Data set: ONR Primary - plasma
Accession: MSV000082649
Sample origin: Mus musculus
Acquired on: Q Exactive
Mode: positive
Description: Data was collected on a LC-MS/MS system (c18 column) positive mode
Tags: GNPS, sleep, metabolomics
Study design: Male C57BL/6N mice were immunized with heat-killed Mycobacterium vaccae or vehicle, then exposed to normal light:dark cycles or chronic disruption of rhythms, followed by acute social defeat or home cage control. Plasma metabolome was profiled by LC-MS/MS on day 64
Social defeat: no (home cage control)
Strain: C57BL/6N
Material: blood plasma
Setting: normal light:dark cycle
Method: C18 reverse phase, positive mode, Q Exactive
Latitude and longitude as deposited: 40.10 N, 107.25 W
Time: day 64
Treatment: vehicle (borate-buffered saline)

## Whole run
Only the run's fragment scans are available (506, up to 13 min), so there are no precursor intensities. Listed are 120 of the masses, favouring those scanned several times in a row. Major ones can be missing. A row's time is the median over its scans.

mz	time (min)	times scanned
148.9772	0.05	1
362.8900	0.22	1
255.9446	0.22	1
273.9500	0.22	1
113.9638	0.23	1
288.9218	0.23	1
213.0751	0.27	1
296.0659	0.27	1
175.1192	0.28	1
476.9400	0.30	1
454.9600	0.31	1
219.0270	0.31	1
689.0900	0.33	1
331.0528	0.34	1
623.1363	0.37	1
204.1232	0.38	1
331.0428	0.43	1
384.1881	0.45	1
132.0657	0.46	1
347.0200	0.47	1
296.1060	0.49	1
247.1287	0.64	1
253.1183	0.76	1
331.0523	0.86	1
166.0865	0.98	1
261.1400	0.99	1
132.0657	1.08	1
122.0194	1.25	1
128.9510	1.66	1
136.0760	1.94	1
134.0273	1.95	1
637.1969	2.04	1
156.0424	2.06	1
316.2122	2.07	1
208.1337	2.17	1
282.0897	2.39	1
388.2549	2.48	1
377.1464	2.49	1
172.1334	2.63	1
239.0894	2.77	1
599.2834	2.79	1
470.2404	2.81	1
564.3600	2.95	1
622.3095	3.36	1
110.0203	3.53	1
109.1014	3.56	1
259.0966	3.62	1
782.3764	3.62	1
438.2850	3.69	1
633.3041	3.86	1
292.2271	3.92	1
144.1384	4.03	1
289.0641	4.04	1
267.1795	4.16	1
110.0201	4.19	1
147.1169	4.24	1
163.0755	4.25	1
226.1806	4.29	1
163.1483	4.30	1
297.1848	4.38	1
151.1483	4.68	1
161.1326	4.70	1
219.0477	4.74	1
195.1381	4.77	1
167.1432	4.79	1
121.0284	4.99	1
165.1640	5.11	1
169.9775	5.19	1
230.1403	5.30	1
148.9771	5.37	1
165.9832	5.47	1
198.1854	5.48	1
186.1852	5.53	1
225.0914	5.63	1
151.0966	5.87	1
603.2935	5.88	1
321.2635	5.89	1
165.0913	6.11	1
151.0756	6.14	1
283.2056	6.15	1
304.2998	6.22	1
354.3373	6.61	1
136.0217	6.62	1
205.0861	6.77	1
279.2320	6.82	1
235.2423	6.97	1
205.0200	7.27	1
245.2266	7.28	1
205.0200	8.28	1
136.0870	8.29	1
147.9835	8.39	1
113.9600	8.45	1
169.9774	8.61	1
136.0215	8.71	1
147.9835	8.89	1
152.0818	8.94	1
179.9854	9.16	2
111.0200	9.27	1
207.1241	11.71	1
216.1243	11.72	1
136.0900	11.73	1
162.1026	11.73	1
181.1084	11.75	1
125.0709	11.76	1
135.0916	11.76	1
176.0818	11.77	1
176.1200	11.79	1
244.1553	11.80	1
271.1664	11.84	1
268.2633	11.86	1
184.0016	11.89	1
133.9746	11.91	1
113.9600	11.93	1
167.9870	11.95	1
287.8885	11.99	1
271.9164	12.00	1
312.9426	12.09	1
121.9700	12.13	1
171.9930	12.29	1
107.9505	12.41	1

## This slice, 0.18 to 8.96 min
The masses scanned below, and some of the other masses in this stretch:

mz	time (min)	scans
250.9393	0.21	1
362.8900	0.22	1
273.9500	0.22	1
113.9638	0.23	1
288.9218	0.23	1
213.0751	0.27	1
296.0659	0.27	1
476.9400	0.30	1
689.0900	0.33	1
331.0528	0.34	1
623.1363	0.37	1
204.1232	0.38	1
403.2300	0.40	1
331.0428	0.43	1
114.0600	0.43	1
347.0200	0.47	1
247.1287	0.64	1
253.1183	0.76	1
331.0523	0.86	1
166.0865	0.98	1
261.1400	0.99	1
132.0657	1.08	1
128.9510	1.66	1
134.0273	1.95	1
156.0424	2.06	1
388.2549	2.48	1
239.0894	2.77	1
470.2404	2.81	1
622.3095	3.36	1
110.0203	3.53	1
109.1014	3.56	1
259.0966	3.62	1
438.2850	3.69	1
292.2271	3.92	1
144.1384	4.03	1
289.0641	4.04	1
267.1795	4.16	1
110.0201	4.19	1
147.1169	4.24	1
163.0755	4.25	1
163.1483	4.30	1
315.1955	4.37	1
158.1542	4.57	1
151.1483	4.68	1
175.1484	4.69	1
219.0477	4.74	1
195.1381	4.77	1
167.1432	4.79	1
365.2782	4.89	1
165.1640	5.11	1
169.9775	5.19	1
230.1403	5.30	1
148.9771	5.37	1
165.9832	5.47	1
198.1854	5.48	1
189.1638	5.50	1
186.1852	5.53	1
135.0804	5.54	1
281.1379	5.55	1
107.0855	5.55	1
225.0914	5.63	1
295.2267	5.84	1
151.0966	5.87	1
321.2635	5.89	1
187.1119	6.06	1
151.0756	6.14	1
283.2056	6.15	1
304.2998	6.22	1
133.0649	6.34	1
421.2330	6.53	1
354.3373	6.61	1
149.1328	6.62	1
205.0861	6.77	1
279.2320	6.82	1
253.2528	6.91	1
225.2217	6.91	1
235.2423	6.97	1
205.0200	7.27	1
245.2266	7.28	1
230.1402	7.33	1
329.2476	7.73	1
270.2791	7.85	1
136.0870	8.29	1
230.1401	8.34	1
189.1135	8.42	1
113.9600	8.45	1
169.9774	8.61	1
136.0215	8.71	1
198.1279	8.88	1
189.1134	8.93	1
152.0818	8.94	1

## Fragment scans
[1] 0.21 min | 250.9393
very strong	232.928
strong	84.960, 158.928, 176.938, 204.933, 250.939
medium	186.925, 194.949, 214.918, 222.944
Likely inorganic or metal-containing ion. Estimated probability 0.80.

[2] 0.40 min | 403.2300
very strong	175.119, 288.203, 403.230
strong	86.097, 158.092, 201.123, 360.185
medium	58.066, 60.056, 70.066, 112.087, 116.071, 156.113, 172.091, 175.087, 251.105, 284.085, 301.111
Ion C16H31N6O6+, likely [M+H]+ of C16H30N6O6; structure open. Estimated probability 0.97.
Ranked candidates for C16H30N6O6 [M+H]+:
aspartylleucylarginine, CC(C)CC(NC(=O)C(N)CC(=O)O)C(=O)NC(CCCN=C(N)N)C(=O)O, p=18%
Asp-Ile-Arg, CCC(C)C(NC(=O)C(N)CC(=O)O)C(=O)NC(CCCN=C(N)N)C(=O)O, p=8%
none of these, p=74%
Peaks:
403.230 precursor
288.203 C12H26N5O3+
201.123 C9H17N2O3+
175.119 C6H15N4O2+
175.087 C10H11N2O+
158.092 C6H12N3O2+
156.113 C7H14N3O+
116.071 C5H10NO2+
112.087 C5H10N3+
86.097 C5H12N+
70.066 C4H8N+
58.066 C3H8N+

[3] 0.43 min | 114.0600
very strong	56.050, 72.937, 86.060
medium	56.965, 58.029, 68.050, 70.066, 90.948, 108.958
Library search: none. No formula scored well.

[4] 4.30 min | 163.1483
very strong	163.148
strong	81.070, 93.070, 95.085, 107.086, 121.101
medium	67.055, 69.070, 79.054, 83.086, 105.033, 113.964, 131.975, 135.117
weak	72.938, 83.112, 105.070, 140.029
Composition C12H19+; not identified further. May be an in-source fragment. Estimated probability 0.99.
Peaks:
163.148 precursor
135.117 C10H15+ (loss of C2H4)
121.101 C9H13+ (loss of C3H6)
107.086 C8H11+ (loss of C4H8)
105.070 C8H9+ (loss of C4H10)
95.085 C7H11+ (loss of C5H8)
93.070 C7H9+ (loss of C5H10)
83.086 C6H11+ (loss of C6H8)
81.070 C6H9+ (loss of C6H10)
79.054 C6H7+ (loss of C6H12)
69.070 C5H9+ (loss of C7H10)
67.055 C5H7+ (loss of C7H12)

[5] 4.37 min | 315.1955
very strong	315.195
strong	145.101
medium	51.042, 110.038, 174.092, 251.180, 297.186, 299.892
Composition C20H27O3+; not identified further. Estimated probability 0.99.
Ranked candidates for C20H26O3 [M+H]+:
CC12CCC3C(CC=C4C=C(C(=O)O)CCC43C)C1CCC2=O, p=11%
CC1=CC2CC3(CCC45C(=O)OC(CC4C)C4CC1C3C45)CO2, p=4%
none of these, p=85%
Peaks:
315.195 precursor
297.186 C20H25O2+ (loss of H2O)
251.180 C19H23+ (loss of CH2O2 + H2O)
145.101 C11H13+

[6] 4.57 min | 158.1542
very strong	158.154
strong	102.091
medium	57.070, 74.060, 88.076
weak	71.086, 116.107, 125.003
Ion C9H20NO+, likely [M+H]+ of C9H19NO; structure open. Estimated probability 0.96.
Peaks:
158.154 precursor
116.107 C6H14NO+ (loss of C3H6)
102.091 C5H12NO+ (loss of C4H8)
88.076 C4H10NO+ (loss of C5H10)
74.060 C3H8NO+ (loss of C6H12)
71.086 C5H11+ (loss of C4H9NO)
57.070 C4H9+

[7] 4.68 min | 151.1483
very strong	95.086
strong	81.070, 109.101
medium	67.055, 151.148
Composition C11H19+; not identified further. Estimated probability 1.00.
Peaks:
151.148 precursor
109.101 C8H13+ (loss of C3H6)
95.086 C7H11+ (loss of C4H8)
81.070 C6H9+ (loss of C5H10)
67.055 C5H7+ (loss of C6H12)

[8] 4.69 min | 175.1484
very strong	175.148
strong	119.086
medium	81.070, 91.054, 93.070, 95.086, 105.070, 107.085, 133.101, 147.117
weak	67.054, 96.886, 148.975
Composition C13H19+; not identified further. Estimated probability 1.00.
Ranked candidates for C13H20O [M+H-H2O]+:
2,5,5-trimethyl-1,3,6,7-tetrahydronaphthalen-2-ol, CC1(O)CC=C2C(=CCCC2(C)C)C1, p=12%
CC1=CC2=CC(O)CC(C)(C)C2CC1 (in silico), p=3%
none of these, p=85%
Peaks:
175.148 precursor
147.117 C11H15+ (loss of C2H4)
133.101 C10H13+ (loss of C3H6)
119.086 C9H11+ (loss of C4H8)
107.085 C8H11+ (loss of C5H8)
105.070 C8H9+ (loss of C5H10)
95.086 C7H11+ (loss of C6H8)
93.070 C7H9+ (loss of C6H10)
91.054 C7H7+ (loss of C6H12)
81.070 C6H9+ (loss of C7H10)
67.054 C5H7+

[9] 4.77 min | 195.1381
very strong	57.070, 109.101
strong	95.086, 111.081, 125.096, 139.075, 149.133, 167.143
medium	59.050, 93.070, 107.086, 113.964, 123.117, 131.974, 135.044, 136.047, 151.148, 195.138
Composition C12H19O2+; not identified further. Estimated probability 1.00.
Peaks:
195.138 precursor
167.143 C11H19O+ (loss of CO)
151.148 C11H19+ (loss of CO2)
149.133 C11H17+ (loss of CH2O2)
139.075 C8H11O2+ (loss of C4H8)
125.096 C8H13O+ (loss of C4H6O)
123.117 C9H15+ (loss of C3H4O2)
111.081 C7H11O+ (loss of C5H8O)
109.101 C8H13+ (loss of C4H6O2)
107.086 C8H11+ (loss of C4H8O2)
95.086 C7H11+
93.070 C7H9+
59.050 C3H7O+
57.070 C4H9+

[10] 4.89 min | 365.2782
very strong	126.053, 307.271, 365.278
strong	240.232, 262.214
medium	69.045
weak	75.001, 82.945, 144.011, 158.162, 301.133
[M+Na]+ of C19H38N2O3: Lauramidopropyl betaine, CCCCCCCCCCCC(=O)NCCC[N+](C)(C)CC(=O)[O-], or an isomer much like it. Estimated probability 0.94. Class: Carboxylic acids and derivatives.
Peaks:
365.278 precursor
307.271 C17H36N2NaO+ (loss of C2H2O2)
262.214 C15H29NNaO+
240.232 C15H30NO+
126.053 C4H9NNaO2+
69.045 C3H5N2+

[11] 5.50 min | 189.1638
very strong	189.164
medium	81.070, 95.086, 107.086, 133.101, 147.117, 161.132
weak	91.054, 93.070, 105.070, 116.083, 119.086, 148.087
Composition C14H21+; not identified further. Estimated probability 1.00.
Peaks:
189.164 precursor
161.132 C12H17+ (loss of C2H4)
147.117 C11H15+ (loss of C3H6)
133.101 C10H13+ (loss of C4H8)
119.086 C9H11+ (loss of C5H10)
107.086 C8H11+ (loss of C6H10)
105.070 C8H9+ (loss of C6H12)
95.086 C7H11+ (loss of C7H10)
93.070 C7H9+ (loss of C7H12)
91.054 C7H7+ (loss of C7H14)
81.070 C6H9+

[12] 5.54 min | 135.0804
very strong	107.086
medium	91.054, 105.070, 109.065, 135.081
Composition C9H11O+; not identified further. Estimated probability 1.00. Class: Benzene and substituted derivatives.
Peaks:
135.081 precursor
109.065 C7H9O+ (loss of C2H2)
107.086 C8H11+ (loss of CO)
105.070 C8H9+ (loss of CH2O)
91.054 C7H7+ (loss of C2H4O)

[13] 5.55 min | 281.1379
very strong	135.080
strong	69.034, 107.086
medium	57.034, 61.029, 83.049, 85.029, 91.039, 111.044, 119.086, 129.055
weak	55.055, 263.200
Composition C15H21O5+; not identified further. Estimated probability 1.00.
Ranked candidates for C15H22O6 [M+H-H2O]+:
Cc1ccc(C2OC(CO)C(O)C(C(O)CO)O2)cc1C, p=27%
Cc1ccc(C2OCC(O)C(C(O)C(O)CO)O2)cc1C, p=9%
Cc1ccc(C2OCC(O)C(C(O)C(O)CO)O2)c(C)c1, p=7%
none of these, p=57%
Peaks:
135.080 C9H11O+
129.055 C6H9O3+
119.086 C9H11+
111.044 C6H7O2+
107.086 C8H11+
91.039 C3H7O3+
85.029 C4H5O2+
83.049 C5H7O+
69.034 C4H5O+
61.029 C2H5O2+
57.034 C3H5O+
55.055 C4H7+

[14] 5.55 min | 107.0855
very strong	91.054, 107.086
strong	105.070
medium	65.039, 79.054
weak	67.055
Composition C8H11+; not identified further. Estimated probability 1.00.
Peaks:
107.086 precursor
91.054 C7H7+ (loss of CH4)
79.054 C6H7+ (loss of C2H4)
67.055 C5H7+ (loss of C3H4)
65.039 C5H5+ (loss of C3H6)

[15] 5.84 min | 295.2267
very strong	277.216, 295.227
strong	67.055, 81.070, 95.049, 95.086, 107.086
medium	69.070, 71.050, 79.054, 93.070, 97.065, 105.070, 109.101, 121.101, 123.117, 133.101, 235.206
Composition C18H31O3+; not identified further. Estimated probability 0.99.
Peaks:
295.227 precursor
277.216 C18H29O2+ (loss of H2O)
235.206 C16H27O+ (loss of C2H4O2)
133.101 C10H13+
123.117 C9H15+
121.101 C9H13+
109.101 C8H13+
107.086 C8H11+
105.070 C8H9+
97.065 C6H9O+
95.086 C7H11+
95.049 C6H7O+
93.070 C7H9+
81.070 C6H9+
79.054 C6H7+
71.050 C4H7O+
69.070 C5H9+
67.055 C5H7+

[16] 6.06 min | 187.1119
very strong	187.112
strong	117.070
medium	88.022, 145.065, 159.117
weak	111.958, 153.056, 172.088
Composition C13H15O+; not identified further. Estimated probability 1.00.
Peaks:
187.112 precursor
172.088 C12H12O+•
159.117 C12H15+ (loss of CO)
145.065 C10H9O+ (loss of C3H6)
117.070 C9H9+ (loss of C4H6O)

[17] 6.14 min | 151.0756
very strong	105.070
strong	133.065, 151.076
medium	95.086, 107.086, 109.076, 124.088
Ion C9H11O2+, likely [M+H]+ of C9H10O2; structure open. Estimated probability 0.94.
Peaks:
151.076 precursor
133.065 C9H9O+ (loss of H2O)
107.086 C8H11+ (loss of CO2)
105.070 C8H9+ (loss of CH2O2)
95.086 C7H11+ (loss of C2O2)

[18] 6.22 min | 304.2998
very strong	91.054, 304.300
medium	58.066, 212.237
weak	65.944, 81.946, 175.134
[M]+ of C21H38N: Benzododecinium, CCCCCCCCCCCC[N+](C)(C)Cc1ccccc1, or an isomer much like it. Estimated probability 0.96. Class: Benzene and substituted derivatives.
Peaks:
304.300 precursor
212.237 C14H30N+ (loss of C7H8)
91.054 C7H7+
58.066 C3H8N+

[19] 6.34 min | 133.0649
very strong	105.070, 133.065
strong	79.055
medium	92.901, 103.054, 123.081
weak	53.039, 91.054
Composition C9H9O+; not identified further. Estimated probability 1.00. Class: Benzene and substituted derivatives.
Peaks:
133.065 precursor
105.070 C8H9+ (loss of CO)
103.054 C8H7+ (loss of CH2O)
91.054 C7H7+ (loss of C2H2O)
79.055 C6H7+ (loss of C3H2O)
53.039 C4H5+ (loss of C5H4O)

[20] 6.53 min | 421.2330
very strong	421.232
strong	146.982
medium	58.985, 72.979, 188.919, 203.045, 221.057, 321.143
Ion C18H39NaO7P+, likely [M+Na]+ of C18H39O7P; structure open. Estimated probability 0.97. Class: Organic phosphoric acids and derivatives.
Ranked candidates for C18H39O7P [M+Na]+:
Tri(butoxyethyl)phosphate, CCCCOCCOP(=O)(OCCOCCCC)OCCOCCCC, p=17%
none of these, p=83%
Peaks:
421.232 precursor
203.045 C6H13NaO4P+
146.982 C2H5NaO4P+

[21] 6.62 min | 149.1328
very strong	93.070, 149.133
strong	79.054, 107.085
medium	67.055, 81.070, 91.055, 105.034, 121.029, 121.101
Composition C11H17+; not identified further. Estimated probability 1.00.
Peaks:
149.133 precursor
121.101 C9H13+ (loss of C2H4)
107.085 C8H11+ (loss of C3H6)
93.070 C7H9+ (loss of C4H8)
91.055 C7H7+ (loss of C4H10)
81.070 C6H9+ (loss of C5H8)
79.054 C6H7+ (loss of C5H10)
67.055 C5H7+ (loss of C6H10)

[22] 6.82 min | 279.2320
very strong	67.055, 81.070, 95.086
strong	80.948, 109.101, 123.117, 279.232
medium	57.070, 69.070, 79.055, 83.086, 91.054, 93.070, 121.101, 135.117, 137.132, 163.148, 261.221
Composition C18H31O2+; not identified further. Estimated probability 1.00. Class: Fatty Acyls.
Peaks:
279.232 precursor
261.221 C18H29O+ (loss of H2O)
163.148 C12H19+
137.132 C10H17+
135.117 C10H15+
123.117 C9H15+
121.101 C9H13+
109.101 C8H13+
95.086 C7H11+
93.070 C7H9+
91.054 C7H7+
83.086 C6H11+
81.070 C6H9+
79.055 C6H7+
69.070 C5H9+
67.055 C5H7+
57.070 C4H9+

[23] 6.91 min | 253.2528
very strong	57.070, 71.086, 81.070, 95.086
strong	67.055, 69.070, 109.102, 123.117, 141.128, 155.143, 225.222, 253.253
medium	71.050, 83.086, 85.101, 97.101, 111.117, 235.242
Composition C17H33O+; not identified further. Estimated probability 1.00. Class: Fatty Acyls.
Peaks:
253.253 precursor
235.242 C17H31+ (loss of H2O)
225.222 C15H29O+ (loss of C2H4)
155.143 C10H19O+ (loss of C7H14)
141.128 C9H17O+
123.117 C9H15+
111.117 C8H15+
109.102 C8H13+
97.101 C7H13+
95.086 C7H11+
85.101 C6H13+
83.086 C6H11+
81.070 C6H9+
71.086 C5H11+
71.050 C4H7O+
69.070 C5H9+
67.055 C5H7+
57.070 C4H9+

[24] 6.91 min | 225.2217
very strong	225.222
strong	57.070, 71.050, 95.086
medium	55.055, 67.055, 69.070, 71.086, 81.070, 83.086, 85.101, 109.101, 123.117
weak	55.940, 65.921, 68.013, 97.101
Composition C15H29O+; not identified further. Estimated probability 1.00.
Peaks:
225.222 precursor
123.117 C9H15+
109.101 C8H13+
97.101 C7H13+
95.086 C7H11+
85.101 C6H13+
83.086 C6H11+
81.070 C6H9+
71.086 C5H11+
71.050 C4H7O+
69.070 C5H9+
67.055 C5H7+
57.070 C4H9+
55.055 C4H7+

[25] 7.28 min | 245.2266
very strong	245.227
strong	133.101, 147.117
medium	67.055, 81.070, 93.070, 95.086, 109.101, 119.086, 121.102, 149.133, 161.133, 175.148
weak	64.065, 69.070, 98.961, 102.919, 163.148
Composition C18H29+; not identified further. Estimated probability 1.00.
Peaks:
245.227 precursor
175.148 C13H19+ (loss of C5H10)
163.148 C12H19+ (loss of C6H10)
161.133 C12H17+ (loss of C6H12)
149.133 C11H17+ (loss of C7H12)
147.117 C11H15+ (loss of C7H14)
133.101 C10H13+
121.102 C9H13+
119.086 C9H11+
109.101 C8H13+
95.086 C7H11+
93.070 C7H9+
81.070 C6H9+
69.070 C5H9+
67.055 C5H7+

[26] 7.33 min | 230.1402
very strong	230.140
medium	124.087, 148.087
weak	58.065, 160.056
Composition C12H16N5+; not identified further. Estimated probability 0.94.
Peaks:
230.140 precursor
148.087 C8H10N3+ (loss of C4H6N2)
124.087 C6H10N3+
58.065 C3H8N+

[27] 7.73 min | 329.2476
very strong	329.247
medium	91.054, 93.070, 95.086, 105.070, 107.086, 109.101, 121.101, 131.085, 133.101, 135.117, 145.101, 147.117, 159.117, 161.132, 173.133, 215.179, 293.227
Composition C22H33O2+; not identified further. Estimated probability 1.00. Class: Fatty Acyls.
Peaks:
329.247 precursor
293.227 C22H29+ (loss of 2 H2O)
215.179 C16H23+
173.133 C13H17+
161.132 C12H17+
159.117 C12H15+
147.117 C11H15+
145.101 C11H13+
135.117 C10H15+
133.101 C10H13+
131.085 C10H11+
121.101 C9H13+
109.101 C8H13+
107.086 C8H11+
105.070 C8H9+
95.086 C7H11+
93.070 C7H9+
91.054 C7H7+

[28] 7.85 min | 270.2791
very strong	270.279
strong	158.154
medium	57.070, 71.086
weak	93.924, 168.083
Ion C17H36NO+, likely [M+H]+ of C17H35NO; structure open. Estimated probability 0.97.
Ranked candidates for C17H35NO [M+H]+:
N,N-bis(2-ethylhexyl)formamide, CCCCC(CC)CN(C=O)CC(CC)CCCC, p=28%
N,N-dioctylformamide, CCCCCCCCN(C=O)CCCCCCCC, p=6%
N-octylnonanamide, CCCCCCCCNC(=O)CCCCCCCC, p=4%
none of these, p=62%
Peaks:
270.279 precursor
158.154 C9H20NO+
71.086 C5H11+
57.070 C4H9+

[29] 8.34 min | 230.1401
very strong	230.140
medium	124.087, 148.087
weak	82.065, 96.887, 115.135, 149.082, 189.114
Composition C12H16N5+; not identified further. Estimated probability 1.00. Class: Diazines.
Peaks:
230.140 precursor
189.114 C10H13N4+ (loss of C2H3N)
149.082 C7H9N4+ (loss of C5H7N)
148.087 C8H10N3+ (loss of C4H6N2)
124.087 C6H10N3+
82.065 C5H8N+

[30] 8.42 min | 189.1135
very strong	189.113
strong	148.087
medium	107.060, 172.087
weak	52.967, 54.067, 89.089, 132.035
Composition C10H13N4+; not identified further. Estimated probability 0.99.
Peaks:
189.113 precursor
172.087 C10H10N3+ (loss of NH3)
148.087 C8H10N3+ (loss of C2H3N)
107.060 C6H7N2+ (loss of C4H6N2)

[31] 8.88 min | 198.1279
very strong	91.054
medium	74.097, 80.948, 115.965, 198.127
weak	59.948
Composition C14H16N+; not identified further. Estimated probability 0.99.
Peaks:
198.127 precursor
91.054 C7H7+

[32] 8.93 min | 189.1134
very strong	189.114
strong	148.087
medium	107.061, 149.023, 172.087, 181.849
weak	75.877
Composition C10H13N4+; not identified further. Estimated probability 0.99.
Peaks:
189.114 precursor
172.087 C10H10N3+ (loss of NH3)
148.087 C8H10N3+ (loss of C2H3N)
107.061 C6H7N2+ (loss of C4H6N2)

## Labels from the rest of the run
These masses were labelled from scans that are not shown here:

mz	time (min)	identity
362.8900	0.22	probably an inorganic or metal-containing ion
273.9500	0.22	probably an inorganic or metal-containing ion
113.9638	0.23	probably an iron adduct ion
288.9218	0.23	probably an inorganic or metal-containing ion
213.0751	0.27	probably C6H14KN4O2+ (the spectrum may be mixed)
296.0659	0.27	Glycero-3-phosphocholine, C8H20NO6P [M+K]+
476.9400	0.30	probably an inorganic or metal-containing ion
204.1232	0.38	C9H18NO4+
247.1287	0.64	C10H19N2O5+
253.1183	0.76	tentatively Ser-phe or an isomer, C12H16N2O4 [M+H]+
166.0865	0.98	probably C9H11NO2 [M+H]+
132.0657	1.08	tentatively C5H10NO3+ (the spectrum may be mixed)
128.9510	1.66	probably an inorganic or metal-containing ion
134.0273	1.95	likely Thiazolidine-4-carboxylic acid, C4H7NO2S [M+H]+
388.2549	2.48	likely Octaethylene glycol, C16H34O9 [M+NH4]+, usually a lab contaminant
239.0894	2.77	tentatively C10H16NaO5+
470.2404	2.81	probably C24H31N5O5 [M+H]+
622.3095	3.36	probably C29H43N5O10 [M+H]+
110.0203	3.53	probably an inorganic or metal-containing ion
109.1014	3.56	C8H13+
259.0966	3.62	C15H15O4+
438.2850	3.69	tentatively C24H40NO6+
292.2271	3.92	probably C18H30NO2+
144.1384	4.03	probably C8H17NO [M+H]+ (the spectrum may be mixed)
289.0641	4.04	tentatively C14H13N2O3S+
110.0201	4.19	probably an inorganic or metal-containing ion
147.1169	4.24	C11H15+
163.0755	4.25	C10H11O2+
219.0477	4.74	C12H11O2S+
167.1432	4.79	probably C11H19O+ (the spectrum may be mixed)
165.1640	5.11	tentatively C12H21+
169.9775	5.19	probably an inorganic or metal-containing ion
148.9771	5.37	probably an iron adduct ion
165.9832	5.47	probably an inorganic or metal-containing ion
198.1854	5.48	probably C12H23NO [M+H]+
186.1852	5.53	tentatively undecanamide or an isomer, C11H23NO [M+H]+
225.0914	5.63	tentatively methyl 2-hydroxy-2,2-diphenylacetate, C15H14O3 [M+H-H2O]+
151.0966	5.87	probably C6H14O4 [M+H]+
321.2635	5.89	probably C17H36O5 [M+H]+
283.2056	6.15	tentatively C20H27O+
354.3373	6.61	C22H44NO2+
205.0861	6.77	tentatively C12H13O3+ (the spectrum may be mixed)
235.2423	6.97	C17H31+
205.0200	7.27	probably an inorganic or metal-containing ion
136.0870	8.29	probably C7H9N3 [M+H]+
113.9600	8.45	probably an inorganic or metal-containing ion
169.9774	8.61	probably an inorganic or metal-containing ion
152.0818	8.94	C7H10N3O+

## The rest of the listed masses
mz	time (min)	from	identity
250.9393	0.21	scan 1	probably an inorganic or metal-containing ion
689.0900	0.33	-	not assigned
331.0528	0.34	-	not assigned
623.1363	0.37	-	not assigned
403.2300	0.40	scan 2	probably C16H30N6O6 [M+H]+
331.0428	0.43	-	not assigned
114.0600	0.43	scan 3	not assigned
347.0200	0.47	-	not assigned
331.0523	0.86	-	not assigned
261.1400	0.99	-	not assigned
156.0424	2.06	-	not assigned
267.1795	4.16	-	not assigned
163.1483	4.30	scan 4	C12H19+
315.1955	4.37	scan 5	C20H27O3+
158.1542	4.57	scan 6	probably C9H19NO [M+H]+
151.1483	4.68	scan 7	C11H19+
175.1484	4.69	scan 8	C13H19+
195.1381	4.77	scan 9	C12H19O2+
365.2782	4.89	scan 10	Lauramidopropyl betaine or an isomer, C19H38N2O3 [M+Na]+, usually a lab contaminant
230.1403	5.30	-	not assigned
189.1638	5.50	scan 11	C14H21+
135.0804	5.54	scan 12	C9H11O+
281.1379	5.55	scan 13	C15H21O5+
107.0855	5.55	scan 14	C8H11+
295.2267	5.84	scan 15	C18H31O3+
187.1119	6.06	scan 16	C13H15O+
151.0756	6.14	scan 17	probably C9H10O2 [M+H]+
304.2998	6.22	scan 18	Benzododecinium or an isomer, C21H38N [M]+, usually a lab contaminant
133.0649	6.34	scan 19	C9H9O+
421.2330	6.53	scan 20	probably C18H39O7P [M+Na]+
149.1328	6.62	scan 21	C11H17+
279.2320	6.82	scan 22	C18H31O2+
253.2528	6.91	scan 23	C17H33O+
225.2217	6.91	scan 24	C15H29O+
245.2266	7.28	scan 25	C18H29+
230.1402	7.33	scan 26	C12H16N5+
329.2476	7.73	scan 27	C22H33O2+
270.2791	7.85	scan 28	probably C17H35NO [M+H]+
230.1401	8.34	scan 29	C12H16N5+
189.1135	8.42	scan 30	C10H13N4+
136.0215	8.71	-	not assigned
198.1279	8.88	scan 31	C14H16N+
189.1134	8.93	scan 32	C10H13N4+